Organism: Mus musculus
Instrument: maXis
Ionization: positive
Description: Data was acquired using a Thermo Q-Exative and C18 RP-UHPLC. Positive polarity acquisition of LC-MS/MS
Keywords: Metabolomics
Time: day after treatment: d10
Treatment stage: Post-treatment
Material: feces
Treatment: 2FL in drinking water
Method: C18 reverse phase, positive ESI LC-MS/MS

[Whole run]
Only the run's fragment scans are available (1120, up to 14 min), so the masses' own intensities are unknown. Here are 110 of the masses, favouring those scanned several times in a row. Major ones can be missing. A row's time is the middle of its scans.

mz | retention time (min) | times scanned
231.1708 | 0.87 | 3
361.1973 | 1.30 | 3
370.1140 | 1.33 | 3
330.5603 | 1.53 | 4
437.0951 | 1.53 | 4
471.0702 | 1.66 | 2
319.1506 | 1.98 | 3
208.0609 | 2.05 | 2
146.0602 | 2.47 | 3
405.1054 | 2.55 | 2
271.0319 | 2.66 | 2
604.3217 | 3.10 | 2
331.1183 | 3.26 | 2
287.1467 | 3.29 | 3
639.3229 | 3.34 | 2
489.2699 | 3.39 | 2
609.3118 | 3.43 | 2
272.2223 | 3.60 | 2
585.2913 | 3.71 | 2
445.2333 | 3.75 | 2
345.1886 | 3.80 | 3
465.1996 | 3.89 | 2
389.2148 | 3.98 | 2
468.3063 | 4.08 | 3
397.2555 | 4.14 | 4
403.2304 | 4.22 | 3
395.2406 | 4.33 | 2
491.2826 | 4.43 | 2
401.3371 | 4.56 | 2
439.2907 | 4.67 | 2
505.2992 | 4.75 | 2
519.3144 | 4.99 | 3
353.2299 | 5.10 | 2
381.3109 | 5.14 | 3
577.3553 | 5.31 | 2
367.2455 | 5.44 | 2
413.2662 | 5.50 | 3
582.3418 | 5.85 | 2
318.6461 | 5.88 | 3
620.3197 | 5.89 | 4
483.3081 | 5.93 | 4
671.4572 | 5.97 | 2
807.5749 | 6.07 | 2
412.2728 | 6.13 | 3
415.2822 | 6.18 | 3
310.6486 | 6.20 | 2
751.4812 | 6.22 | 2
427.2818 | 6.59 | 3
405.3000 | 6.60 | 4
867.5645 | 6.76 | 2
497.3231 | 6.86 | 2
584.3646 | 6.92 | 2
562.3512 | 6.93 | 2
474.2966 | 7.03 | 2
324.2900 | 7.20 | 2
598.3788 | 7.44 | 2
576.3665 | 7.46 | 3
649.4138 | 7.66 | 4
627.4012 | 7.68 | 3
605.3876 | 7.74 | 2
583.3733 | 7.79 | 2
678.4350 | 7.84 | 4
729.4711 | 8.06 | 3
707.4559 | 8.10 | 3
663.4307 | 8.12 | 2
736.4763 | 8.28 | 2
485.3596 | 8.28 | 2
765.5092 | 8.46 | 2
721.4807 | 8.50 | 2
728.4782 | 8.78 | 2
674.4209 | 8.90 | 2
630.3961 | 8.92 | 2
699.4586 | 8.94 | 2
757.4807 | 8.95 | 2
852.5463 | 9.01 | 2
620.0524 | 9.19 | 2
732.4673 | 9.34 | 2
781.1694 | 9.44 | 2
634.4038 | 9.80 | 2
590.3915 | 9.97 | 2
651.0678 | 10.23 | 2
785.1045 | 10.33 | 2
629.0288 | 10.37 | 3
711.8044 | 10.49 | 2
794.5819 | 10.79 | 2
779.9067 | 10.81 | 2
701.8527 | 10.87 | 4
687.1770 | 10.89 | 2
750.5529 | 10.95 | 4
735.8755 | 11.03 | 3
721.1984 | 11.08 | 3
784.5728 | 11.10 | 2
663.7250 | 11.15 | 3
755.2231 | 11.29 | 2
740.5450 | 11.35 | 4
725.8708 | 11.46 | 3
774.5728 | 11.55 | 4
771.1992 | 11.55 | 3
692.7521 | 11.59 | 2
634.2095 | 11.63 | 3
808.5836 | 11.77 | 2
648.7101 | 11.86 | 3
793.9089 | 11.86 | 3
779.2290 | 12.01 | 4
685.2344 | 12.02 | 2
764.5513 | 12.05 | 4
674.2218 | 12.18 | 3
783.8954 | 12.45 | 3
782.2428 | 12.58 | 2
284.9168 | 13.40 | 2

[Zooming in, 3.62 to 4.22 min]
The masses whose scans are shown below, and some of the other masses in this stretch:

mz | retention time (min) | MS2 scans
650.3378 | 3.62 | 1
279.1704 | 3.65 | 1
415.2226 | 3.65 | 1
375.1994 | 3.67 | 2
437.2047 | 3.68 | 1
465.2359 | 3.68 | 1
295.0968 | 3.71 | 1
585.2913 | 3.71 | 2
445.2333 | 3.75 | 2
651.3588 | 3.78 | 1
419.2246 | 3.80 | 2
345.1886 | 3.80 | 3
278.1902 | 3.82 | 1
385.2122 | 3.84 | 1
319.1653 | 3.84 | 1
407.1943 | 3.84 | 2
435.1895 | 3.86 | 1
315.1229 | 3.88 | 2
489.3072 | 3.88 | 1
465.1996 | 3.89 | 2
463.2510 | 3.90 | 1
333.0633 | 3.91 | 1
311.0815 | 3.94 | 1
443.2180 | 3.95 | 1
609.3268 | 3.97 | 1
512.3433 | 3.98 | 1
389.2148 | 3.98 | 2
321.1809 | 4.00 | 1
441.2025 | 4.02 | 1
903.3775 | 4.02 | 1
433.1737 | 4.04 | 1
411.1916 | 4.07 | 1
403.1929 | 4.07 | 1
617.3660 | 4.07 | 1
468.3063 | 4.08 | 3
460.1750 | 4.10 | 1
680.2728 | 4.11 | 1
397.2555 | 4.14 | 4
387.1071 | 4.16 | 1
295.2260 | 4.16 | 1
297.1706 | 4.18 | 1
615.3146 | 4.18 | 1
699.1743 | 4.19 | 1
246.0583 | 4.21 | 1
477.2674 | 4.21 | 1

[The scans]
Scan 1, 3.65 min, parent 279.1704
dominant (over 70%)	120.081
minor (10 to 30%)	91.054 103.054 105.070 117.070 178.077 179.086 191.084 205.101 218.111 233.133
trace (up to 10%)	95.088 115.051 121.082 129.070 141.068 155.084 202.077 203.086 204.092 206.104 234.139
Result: [M+H]+ of C15H22N2O3; a weak lead is Phenylalanylisoleucine, CCC(C)C(NC(=O)C(N)Cc1ccccc1)C(=O)O or something close to it. Class: Carboxylic acids and derivatives.
Assigned peaks:
- 91.054 C7H7+
- 103.054 C8H7+
- 105.070 C8H9+
- 115.051 C4H7N2O2+
- 117.070 C9H9+
- 120.081 C8H10N+
- 129.070 C10H9+
- 155.084 C12H11+
- 179.086 C14H11+

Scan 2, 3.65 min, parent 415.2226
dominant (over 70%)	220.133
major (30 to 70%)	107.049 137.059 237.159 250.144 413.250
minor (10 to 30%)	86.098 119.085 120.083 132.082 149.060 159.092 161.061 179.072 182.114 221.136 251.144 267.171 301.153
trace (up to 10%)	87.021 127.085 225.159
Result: Ion C23H31N2O5+, likely [M+H]+ of C23H30N2O5; structure open.
Possible structures for C23H30N2O5 [M+H]+ (probability):
- COc1cc(CCC(=O)NCCCCNC(=O)CCc2ccc(O)cc2)ccc1O (in silico): 0.20
- none of these: 0.80
Assigned peaks:
- 86.098 C5H12N+
- 107.049 C7H7O+
- 119.085 C9H11+
- 137.059 C8H9O2+
- 149.060 C9H9O2+
- 159.092 C10H11N2+
- 161.061 C10H9O2+
- 179.072 C10H11O3+
- 220.133 C13H18NO2+
- 225.159 C12H21N2O2+
- 237.159 C13H21N2O2+
- 250.144 C14H20NO3+
- 251.144 C18H19O+
- 267.171 C14H23N2O3+
- 301.153 C17H21N2O3+

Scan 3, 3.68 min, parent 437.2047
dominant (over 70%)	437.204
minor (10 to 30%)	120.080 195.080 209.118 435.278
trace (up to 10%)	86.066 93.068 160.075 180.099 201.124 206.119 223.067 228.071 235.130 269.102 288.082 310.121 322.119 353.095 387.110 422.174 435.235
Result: Appears at about the same time as scan 2, and together they fit one molecule, C23H30N2O5, as [M+H]+ there and [M+Na]+ here. So this ion is probably C23H30N2NaO5+.
Assigned peaks:
- 120.080 C8H10N+
- 160.075 C10H10NO+
- 180.099 C8H15NNaO2+
- 206.119 C12H16NO2+
- 209.118 C12H17O3+
- 223.067 C8H12N2NaO4+
- 288.082 C13H15NNaO5+
- 437.204 C23H30N2NaO5+ precursor

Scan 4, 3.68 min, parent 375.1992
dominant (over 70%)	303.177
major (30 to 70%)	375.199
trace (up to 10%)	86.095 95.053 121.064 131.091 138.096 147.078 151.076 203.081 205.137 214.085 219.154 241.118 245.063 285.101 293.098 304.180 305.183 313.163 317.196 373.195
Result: Ion C16H32NaO8+, likely [M+Na]+ of C16H32O8; structure open. Class: Carboxylic acids and derivatives. This scan alone may not settle the call.
Possible structures for C16H32O8 [M+Na]+ (probability):
- CCCOCCOCCOCCOCCOCCOCCC(=O)O: 0.09
- CC(C)OCCOCCOCCOCCOCCOCCC(=O)O: 0.04
- none of these: 0.87
Assigned peaks:
- 151.076 C9H11O2+
- 303.177 C13H28NaO6+ (loss of C3H4O2)
- 317.196 C16H29O6+

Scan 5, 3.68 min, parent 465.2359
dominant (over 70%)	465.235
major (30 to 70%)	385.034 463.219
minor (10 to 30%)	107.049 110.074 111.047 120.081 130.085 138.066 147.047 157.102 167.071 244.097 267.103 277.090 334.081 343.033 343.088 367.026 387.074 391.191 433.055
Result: Best ion formula, uncertain: C25H34N2NaO5+. This ion alone may not settle the call.

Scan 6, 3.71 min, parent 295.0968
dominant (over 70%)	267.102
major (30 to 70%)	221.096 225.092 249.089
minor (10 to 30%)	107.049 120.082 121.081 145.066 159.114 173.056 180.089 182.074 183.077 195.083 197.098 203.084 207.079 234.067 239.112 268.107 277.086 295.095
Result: Losses from the precursor: H2O to 277.086, CO to 267.102, C2H2O3 to 221.096. Fragments with one fitting formula: 120.082 C8H10N+. Often a marker: 120.082 (phenylalanine immonium); isomers are possible. Formula: undetermined. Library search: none.

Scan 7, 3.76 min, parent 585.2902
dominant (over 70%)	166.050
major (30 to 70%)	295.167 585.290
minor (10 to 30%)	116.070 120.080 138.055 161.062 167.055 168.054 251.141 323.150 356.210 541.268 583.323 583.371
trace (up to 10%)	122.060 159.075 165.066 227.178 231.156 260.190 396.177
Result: Fragments with one fitting formula: 120.080 C8H10N+, 116.070 C5H10NO2+. Often a marker: 120.080 (phenylalanine immonium); isomers are possible. Formula: undetermined. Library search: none.

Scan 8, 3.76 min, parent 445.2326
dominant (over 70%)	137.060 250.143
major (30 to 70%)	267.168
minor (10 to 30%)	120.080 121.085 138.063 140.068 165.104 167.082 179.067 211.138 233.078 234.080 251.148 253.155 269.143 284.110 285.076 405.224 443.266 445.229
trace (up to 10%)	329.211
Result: Best ion formula, uncertain: C24H33N2O6+.
Possible structures for C24H32N2O6 [M+H]+ (probability):
- JBIR-94, COc1cc(CCC(=O)NCCCCNC(=O)CCc2ccc(O)c(OC)c2)ccc1O: 0.40
- none of these: 0.60
Assigned peaks:
- 120.080 C8H10N+
- 121.085 C5H13O3+
- 137.060 C8H9O2+
- 167.082 C8H11N2O2+
- 179.067 C5H11N2O5+
- 233.078 C8H13N2O6+
- 250.143 C14H20NO3+
- 253.155 C13H21N2O3+
- 285.076 C16H13O5+
- 329.211 C21H29O3+
- 405.224 C23H33O6+ (loss of CN2)
- 445.229 C24H33N2O6+ precursor

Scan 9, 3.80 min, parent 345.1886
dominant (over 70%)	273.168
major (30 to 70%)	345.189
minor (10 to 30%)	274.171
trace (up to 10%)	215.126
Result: Ion C15H30NaO7+, likely [M+Na]+ of C15H30O7; structure open.
Possible structures for C15H30O7 [M+Na]+ (probability):
- CC(O)COC(C)COC(C)COC(C)COCCC(=O)O: 0.22
- CC(O)COC(C)COC(C)COC(C)COC(C)C(=O)O (in silico): 0.12
- CCCCOCCOCCOCCOCCOCCC(=O)O: 0.07
- none of these: 0.59

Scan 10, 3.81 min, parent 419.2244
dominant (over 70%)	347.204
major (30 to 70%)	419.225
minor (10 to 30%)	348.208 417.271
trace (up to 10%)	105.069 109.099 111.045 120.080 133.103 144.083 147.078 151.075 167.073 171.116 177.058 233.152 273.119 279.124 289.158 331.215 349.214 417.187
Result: Ion C18H36NaO9+, likely [M+Na]+ of C18H36O9; structure open. Class: Carboxylic acids and derivatives. This scan alone may not settle the call.
Possible structures for C18H36O9 [M+Na]+ (probability):
- CCCOCCOCCOCCOCCOCCOCCOCCC(=O)O: 0.05
- O=C(O)CCOCCCOCCCOCCCOCCCOCC(O)CO (in silico): 0.03
- CC(C)OCCOCCOCCOCCOCCOCCOCCC(=O)O: 0.03
- none of these: 0.89
Assigned peaks:
- 151.075 C9H11O2+
- 419.225 C18H36NaO9+ precursor

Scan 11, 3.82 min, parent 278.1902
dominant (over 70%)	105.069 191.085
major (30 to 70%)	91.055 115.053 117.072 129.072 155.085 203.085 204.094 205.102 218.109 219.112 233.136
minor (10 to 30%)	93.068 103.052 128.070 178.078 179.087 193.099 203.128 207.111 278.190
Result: Ion formula C20H24N+; adduct and structure open. Some main peaks are unassigned, so the spectrum may be mixed.

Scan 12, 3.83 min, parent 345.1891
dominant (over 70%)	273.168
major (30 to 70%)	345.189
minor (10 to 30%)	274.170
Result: Ion C15H30NaO7+, likely [M+Na]+ of C15H30O7; structure open.
Possible structures for C15H30O7 [M+Na]+ (probability):
- CC(O)COC(C)COC(C)COC(C)COCCC(=O)O: 0.22
- CC(O)COC(C)COC(C)COC(C)COC(C)C(=O)O (in silico): 0.12
- CCCCOCCOCCOCCOCCOCCC(=O)O: 0.07
- none of these: 0.59

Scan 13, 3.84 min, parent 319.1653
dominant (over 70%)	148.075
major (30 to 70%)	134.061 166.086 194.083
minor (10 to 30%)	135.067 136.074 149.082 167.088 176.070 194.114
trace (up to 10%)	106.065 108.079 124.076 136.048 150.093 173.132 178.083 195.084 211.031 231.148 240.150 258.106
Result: Ion C17H23N2O4+, likely [M+H]+ of C17H22N2O4; structure open.
Assigned peaks:
- 106.065 C7H8N+
- 124.076 C7H10NO+
- 134.061 C8H8NO+
- 148.075 C9H10NO+
- 166.086 C9H12NO2+
- 173.132 C13H17+
- 176.070 C10H10NO2+
- 194.083 C10H12NO3+
- 231.148 C14H19N2O+ (loss of C3H4O3)

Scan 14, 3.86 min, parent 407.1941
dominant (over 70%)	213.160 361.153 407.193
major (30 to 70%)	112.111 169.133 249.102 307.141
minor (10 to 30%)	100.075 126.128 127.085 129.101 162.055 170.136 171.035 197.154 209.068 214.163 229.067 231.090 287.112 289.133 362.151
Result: Best ion formula, uncertain: C22H28N2NaO4+. This scan alone may not settle the call.
Assigned peaks:
- 100.075 C5H10NO+
- 126.128 C8H16N+
- 129.101 C6H13N2O+
- 162.055 C9H8NO2+
- 169.133 C9H17N2O+
- 197.154 C12H21O2+
- 209.068 C11H10N2NaO+
- 231.090 C14H12N2Na+
- 307.141 C17H20N2NaO2+
- 361.153 C20H22N2NaO3+ (loss of C2H6O)
- 407.193 C22H28N2NaO4+ precursor

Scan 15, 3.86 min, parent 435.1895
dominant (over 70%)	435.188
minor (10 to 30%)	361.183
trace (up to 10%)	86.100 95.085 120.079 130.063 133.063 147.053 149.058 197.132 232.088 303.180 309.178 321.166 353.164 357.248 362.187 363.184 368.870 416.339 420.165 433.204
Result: Best ion formula, uncertain: C23H28N2NaO5+. This ion alone may not settle the call.

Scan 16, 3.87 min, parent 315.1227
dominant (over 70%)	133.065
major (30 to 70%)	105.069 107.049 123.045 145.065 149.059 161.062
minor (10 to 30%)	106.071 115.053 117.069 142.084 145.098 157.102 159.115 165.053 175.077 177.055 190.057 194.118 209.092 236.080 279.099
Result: Fragments with one fitting formula: 157.102 C12H13+, 123.045 C7H7O2+. Formula: undetermined. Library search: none.

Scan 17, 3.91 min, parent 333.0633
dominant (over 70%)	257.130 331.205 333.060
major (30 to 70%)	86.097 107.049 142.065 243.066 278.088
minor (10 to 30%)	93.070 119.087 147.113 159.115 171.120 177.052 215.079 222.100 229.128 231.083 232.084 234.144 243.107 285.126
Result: Ion formula C12H14N4NaO4S+; adduct and structure open. This ion alone may not settle the call.

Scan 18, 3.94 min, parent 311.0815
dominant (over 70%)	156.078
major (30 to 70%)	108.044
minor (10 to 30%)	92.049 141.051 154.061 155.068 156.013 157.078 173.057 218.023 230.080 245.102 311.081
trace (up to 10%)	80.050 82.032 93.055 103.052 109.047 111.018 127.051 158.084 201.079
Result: Likely Sulfadimethoxine, COc1cc(NS(=O)(=O)c2ccc(N)cc2)nc(OC)n1 (C12H14N4O4S, [M+H]+). Class: Benzene and substituted derivatives.
Possible structures for C12H14N4O4S [M+H]+ (probability):
- Sulfadimethoxine, COc1cc(NS(=O)(=O)c2ccc(N)cc2)nc(OC)n1: 0.75
- sulphamoprine, COc1cc(OC)nc(NS(=O)(=O)c2ccc(N)cc2)n1: 0.09
- Sulfadoxine, COc1ncnc(NS(=O)(=O)c2ccc(N)cc2)c1OC: 0.05
- none of these: 0.11
Assigned peaks:
- 80.050 C5H6N+
- 92.049 C6H6N+ from *c1ccc(N)cc1
- 108.044 C6H6NO+
- 111.018 C4H3N2O2+
- 127.051 C5H7N2O2+
- 154.061 C6H8N3O2+ from *Nc1cc(OC)nc(OC)n1
- 156.013 C6H6NO2S+ from *S(=O)(=O)c1ccc(N)cc1
- 156.078 C6H10N3O2+ from *Nc1cc(OC)nc(OC)n1
- 173.057 C6H9N2O4+
- 218.023 C6H8N3O4S+ from *S(=O)(=O)Nc1cc(OC)nc(OC)n1
- 245.102 C12H13N4O2+ (loss of H2O2S)
- 311.081 C12H15N4O4S+ precursor

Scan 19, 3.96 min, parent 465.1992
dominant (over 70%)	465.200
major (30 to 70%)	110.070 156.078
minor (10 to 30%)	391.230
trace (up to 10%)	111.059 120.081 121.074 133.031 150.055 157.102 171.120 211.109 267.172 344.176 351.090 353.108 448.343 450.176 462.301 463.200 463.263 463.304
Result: Ion C24H30N2NaO6+, likely [M+Na]+ of C24H30N2O6; structure open. This ion alone may not settle the call.
Assigned peaks:
- 120.081 C8H10N+
- 121.074 C5H10N2Na+
- 150.055 C8H8NO2+
- 156.078 C9H11NNa+
- 157.102 C12H13+
- 211.109 C13H16NaO+
- 353.108 C17H18N2NaO5+
- 465.200 C24H30N2NaO6+ precursor

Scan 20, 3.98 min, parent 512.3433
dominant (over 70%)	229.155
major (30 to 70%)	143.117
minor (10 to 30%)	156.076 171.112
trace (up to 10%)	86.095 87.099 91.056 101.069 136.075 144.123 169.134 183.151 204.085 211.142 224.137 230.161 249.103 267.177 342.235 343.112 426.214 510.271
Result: Best ion formula, uncertain: C25H46N5O6+. This scan alone may not settle the call.
Assigned peaks:
- 86.095 C5H12N+
- 91.056 C7H7+
- 136.075 C8H10NO+
- 143.117 C7H15N2O+
- 156.076 C6H10N3O2+
- 169.134 C9H17N2O+
- 183.151 C10H19N2O+
- 211.142 C6H19N4O4+
- 229.155 C11H21N2O3+
- 249.103 C16H13N2O+
- 342.235 C12H32N5O6+

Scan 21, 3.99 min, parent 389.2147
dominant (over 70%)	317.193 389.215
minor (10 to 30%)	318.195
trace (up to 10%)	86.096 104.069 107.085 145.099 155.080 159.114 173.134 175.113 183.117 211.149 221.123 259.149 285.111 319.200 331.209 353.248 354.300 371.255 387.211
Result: Ion C17H34NaO8+, likely [M+Na]+ of C17H34O8; structure open. This scan alone may not settle the call.
Possible structures for C17H34O8 [M+Na]+ (probability):
- CCCCOCCOCCOCCOCCOCCOCCC(=O)O: 0.23
- none of these: 0.77
Assigned peaks:
- 183.117 C14H15+

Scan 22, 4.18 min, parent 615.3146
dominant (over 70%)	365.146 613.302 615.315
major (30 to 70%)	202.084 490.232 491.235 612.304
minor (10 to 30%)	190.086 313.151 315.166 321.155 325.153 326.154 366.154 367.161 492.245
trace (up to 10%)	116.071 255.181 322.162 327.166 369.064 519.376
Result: Ion C33H44N4NaO6+, likely [M+Na]+ of C33H44N4O6; structure open.
Possible structures for C33H44N4O6 [M+Na]+ (probability):
- Urobilinogen, CCC1=C(C)C(Cc2[nH]c(Cc3[nH]c(CC4NC(=O)C(C)=C4CC)c(C)c3CCC(=O)O)c(CCC(=O)O)c2C)NC1=O: 0.50
- CCC1=C(C)C(Cc2[nH]c(Cc3[nH]c(CC4NC(=O)C(CC)=C4C)c(C)c3CCC(=O)O)c(CCC(=O)O)c2C)NC1=O: 0.07
- none of these: 0.43
Assigned peaks:
- 116.071 C5H10NO2+
- 190.086 C11H12NO2+
- 491.235 C32H31N2O3+
- 492.245 C26H35N3NaO5+
- 615.315 C33H44N4NaO6+ precursor

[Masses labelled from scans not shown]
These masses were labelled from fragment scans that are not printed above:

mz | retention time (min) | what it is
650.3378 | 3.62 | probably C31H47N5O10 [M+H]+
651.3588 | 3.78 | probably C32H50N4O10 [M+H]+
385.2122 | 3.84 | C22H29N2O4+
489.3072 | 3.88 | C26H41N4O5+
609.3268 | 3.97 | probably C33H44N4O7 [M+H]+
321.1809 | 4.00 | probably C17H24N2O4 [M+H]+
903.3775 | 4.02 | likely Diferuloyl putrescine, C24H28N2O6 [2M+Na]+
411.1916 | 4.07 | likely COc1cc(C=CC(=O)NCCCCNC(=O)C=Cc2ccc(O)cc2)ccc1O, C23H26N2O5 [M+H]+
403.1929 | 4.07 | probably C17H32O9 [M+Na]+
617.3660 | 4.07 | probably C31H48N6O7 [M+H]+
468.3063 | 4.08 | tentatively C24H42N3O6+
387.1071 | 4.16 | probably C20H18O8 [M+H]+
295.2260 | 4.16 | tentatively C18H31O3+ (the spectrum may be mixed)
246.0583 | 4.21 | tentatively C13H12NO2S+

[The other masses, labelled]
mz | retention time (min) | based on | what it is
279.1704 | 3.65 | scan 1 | tentatively Phenylalanylisoleucine or an isomer, C15H22N2O3 [M+H]+
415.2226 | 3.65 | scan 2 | probably C23H30N2O5 [M+H]+
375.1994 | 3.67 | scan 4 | probably C16H32O8 [M+Na]+
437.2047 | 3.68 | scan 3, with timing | probably [M+Na]+ of the molecule that gives 415.2226 (C23H30N2O5)
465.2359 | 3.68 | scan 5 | tentatively C25H34N2NaO5+
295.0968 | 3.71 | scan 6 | unknown
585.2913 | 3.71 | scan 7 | unknown
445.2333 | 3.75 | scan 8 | tentatively C24H33N2O6+
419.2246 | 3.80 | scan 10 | probably C18H36O9 [M+Na]+
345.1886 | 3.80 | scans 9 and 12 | probably C15H30O7 [M+Na]+
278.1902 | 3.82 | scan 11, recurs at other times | probably C20H24N+ (the spectrum may be mixed) (perhaps background, or a peak's tail)
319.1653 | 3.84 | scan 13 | probably C17H22N2O4 [M+H]+
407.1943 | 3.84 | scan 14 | tentatively C22H28N2NaO4+
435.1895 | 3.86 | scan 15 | tentatively C23H28N2NaO5+
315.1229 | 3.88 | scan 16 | unknown
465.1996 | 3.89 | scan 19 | probably C24H30N2O6 [M+Na]+
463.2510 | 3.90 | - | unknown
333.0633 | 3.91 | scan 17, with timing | probably [M+Na]+ of the molecule that gives 311.0815 (likely Sulfadimethoxine), often an added standard
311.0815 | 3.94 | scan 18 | likely Sulfadimethoxine, C12H14N4O4S [M+H]+, often an added standard
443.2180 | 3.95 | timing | probably [M+H]+ of the molecule that gives 465.1996 (C24H30N2O6)
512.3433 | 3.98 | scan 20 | tentatively C25H46N5O6+
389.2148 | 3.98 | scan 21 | probably C17H34O8 [M+Na]+
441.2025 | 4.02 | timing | probably [M+H]+ of the molecule that gives 903.3775 (likely Diferuloyl putrescine)
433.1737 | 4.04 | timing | probably [M+Na]+ of the molecule that gives 411.1916 (C23H26N2O5)
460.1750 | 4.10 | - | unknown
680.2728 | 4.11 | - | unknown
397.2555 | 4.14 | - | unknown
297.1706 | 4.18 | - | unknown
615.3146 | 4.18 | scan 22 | probably C33H44N4O6 [M+Na]+
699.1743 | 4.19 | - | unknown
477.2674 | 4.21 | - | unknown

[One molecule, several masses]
- At 3.65 min, 2 masses probably come from one molecule, C23H30N2O5: 415.2226 [M+H]+ and 437.2047 [M+Na]+.
- At 3.89 min, 2 masses probably come from one molecule, C24H30N2O6: 465.1996 [M+Na]+ and 443.2180 [M+H]+.
- At 3.94 min, 2 masses probably come from one molecule, likely Sulfadimethoxine (C12H14N4O4S), often an added standard: 311.0815 [M+H]+ and 333.0633 [M+Na]+.
- At 4.02 min, 2 masses probably come from one molecule, likely Diferuloyl putrescine (C24H28N2O6): 903.3775 [2M+Na]+ and 441.2025 [M+H]+.
- At 4.07 min, 2 masses probably come from one molecule, likely COc1cc(C=CC(=O)NCCCCNC(=O)C=Cc2ccc(O)cc2)ccc1O (C23H26N2O5): 411.1916 [M+H]+ and 433.1737 [M+Na]+.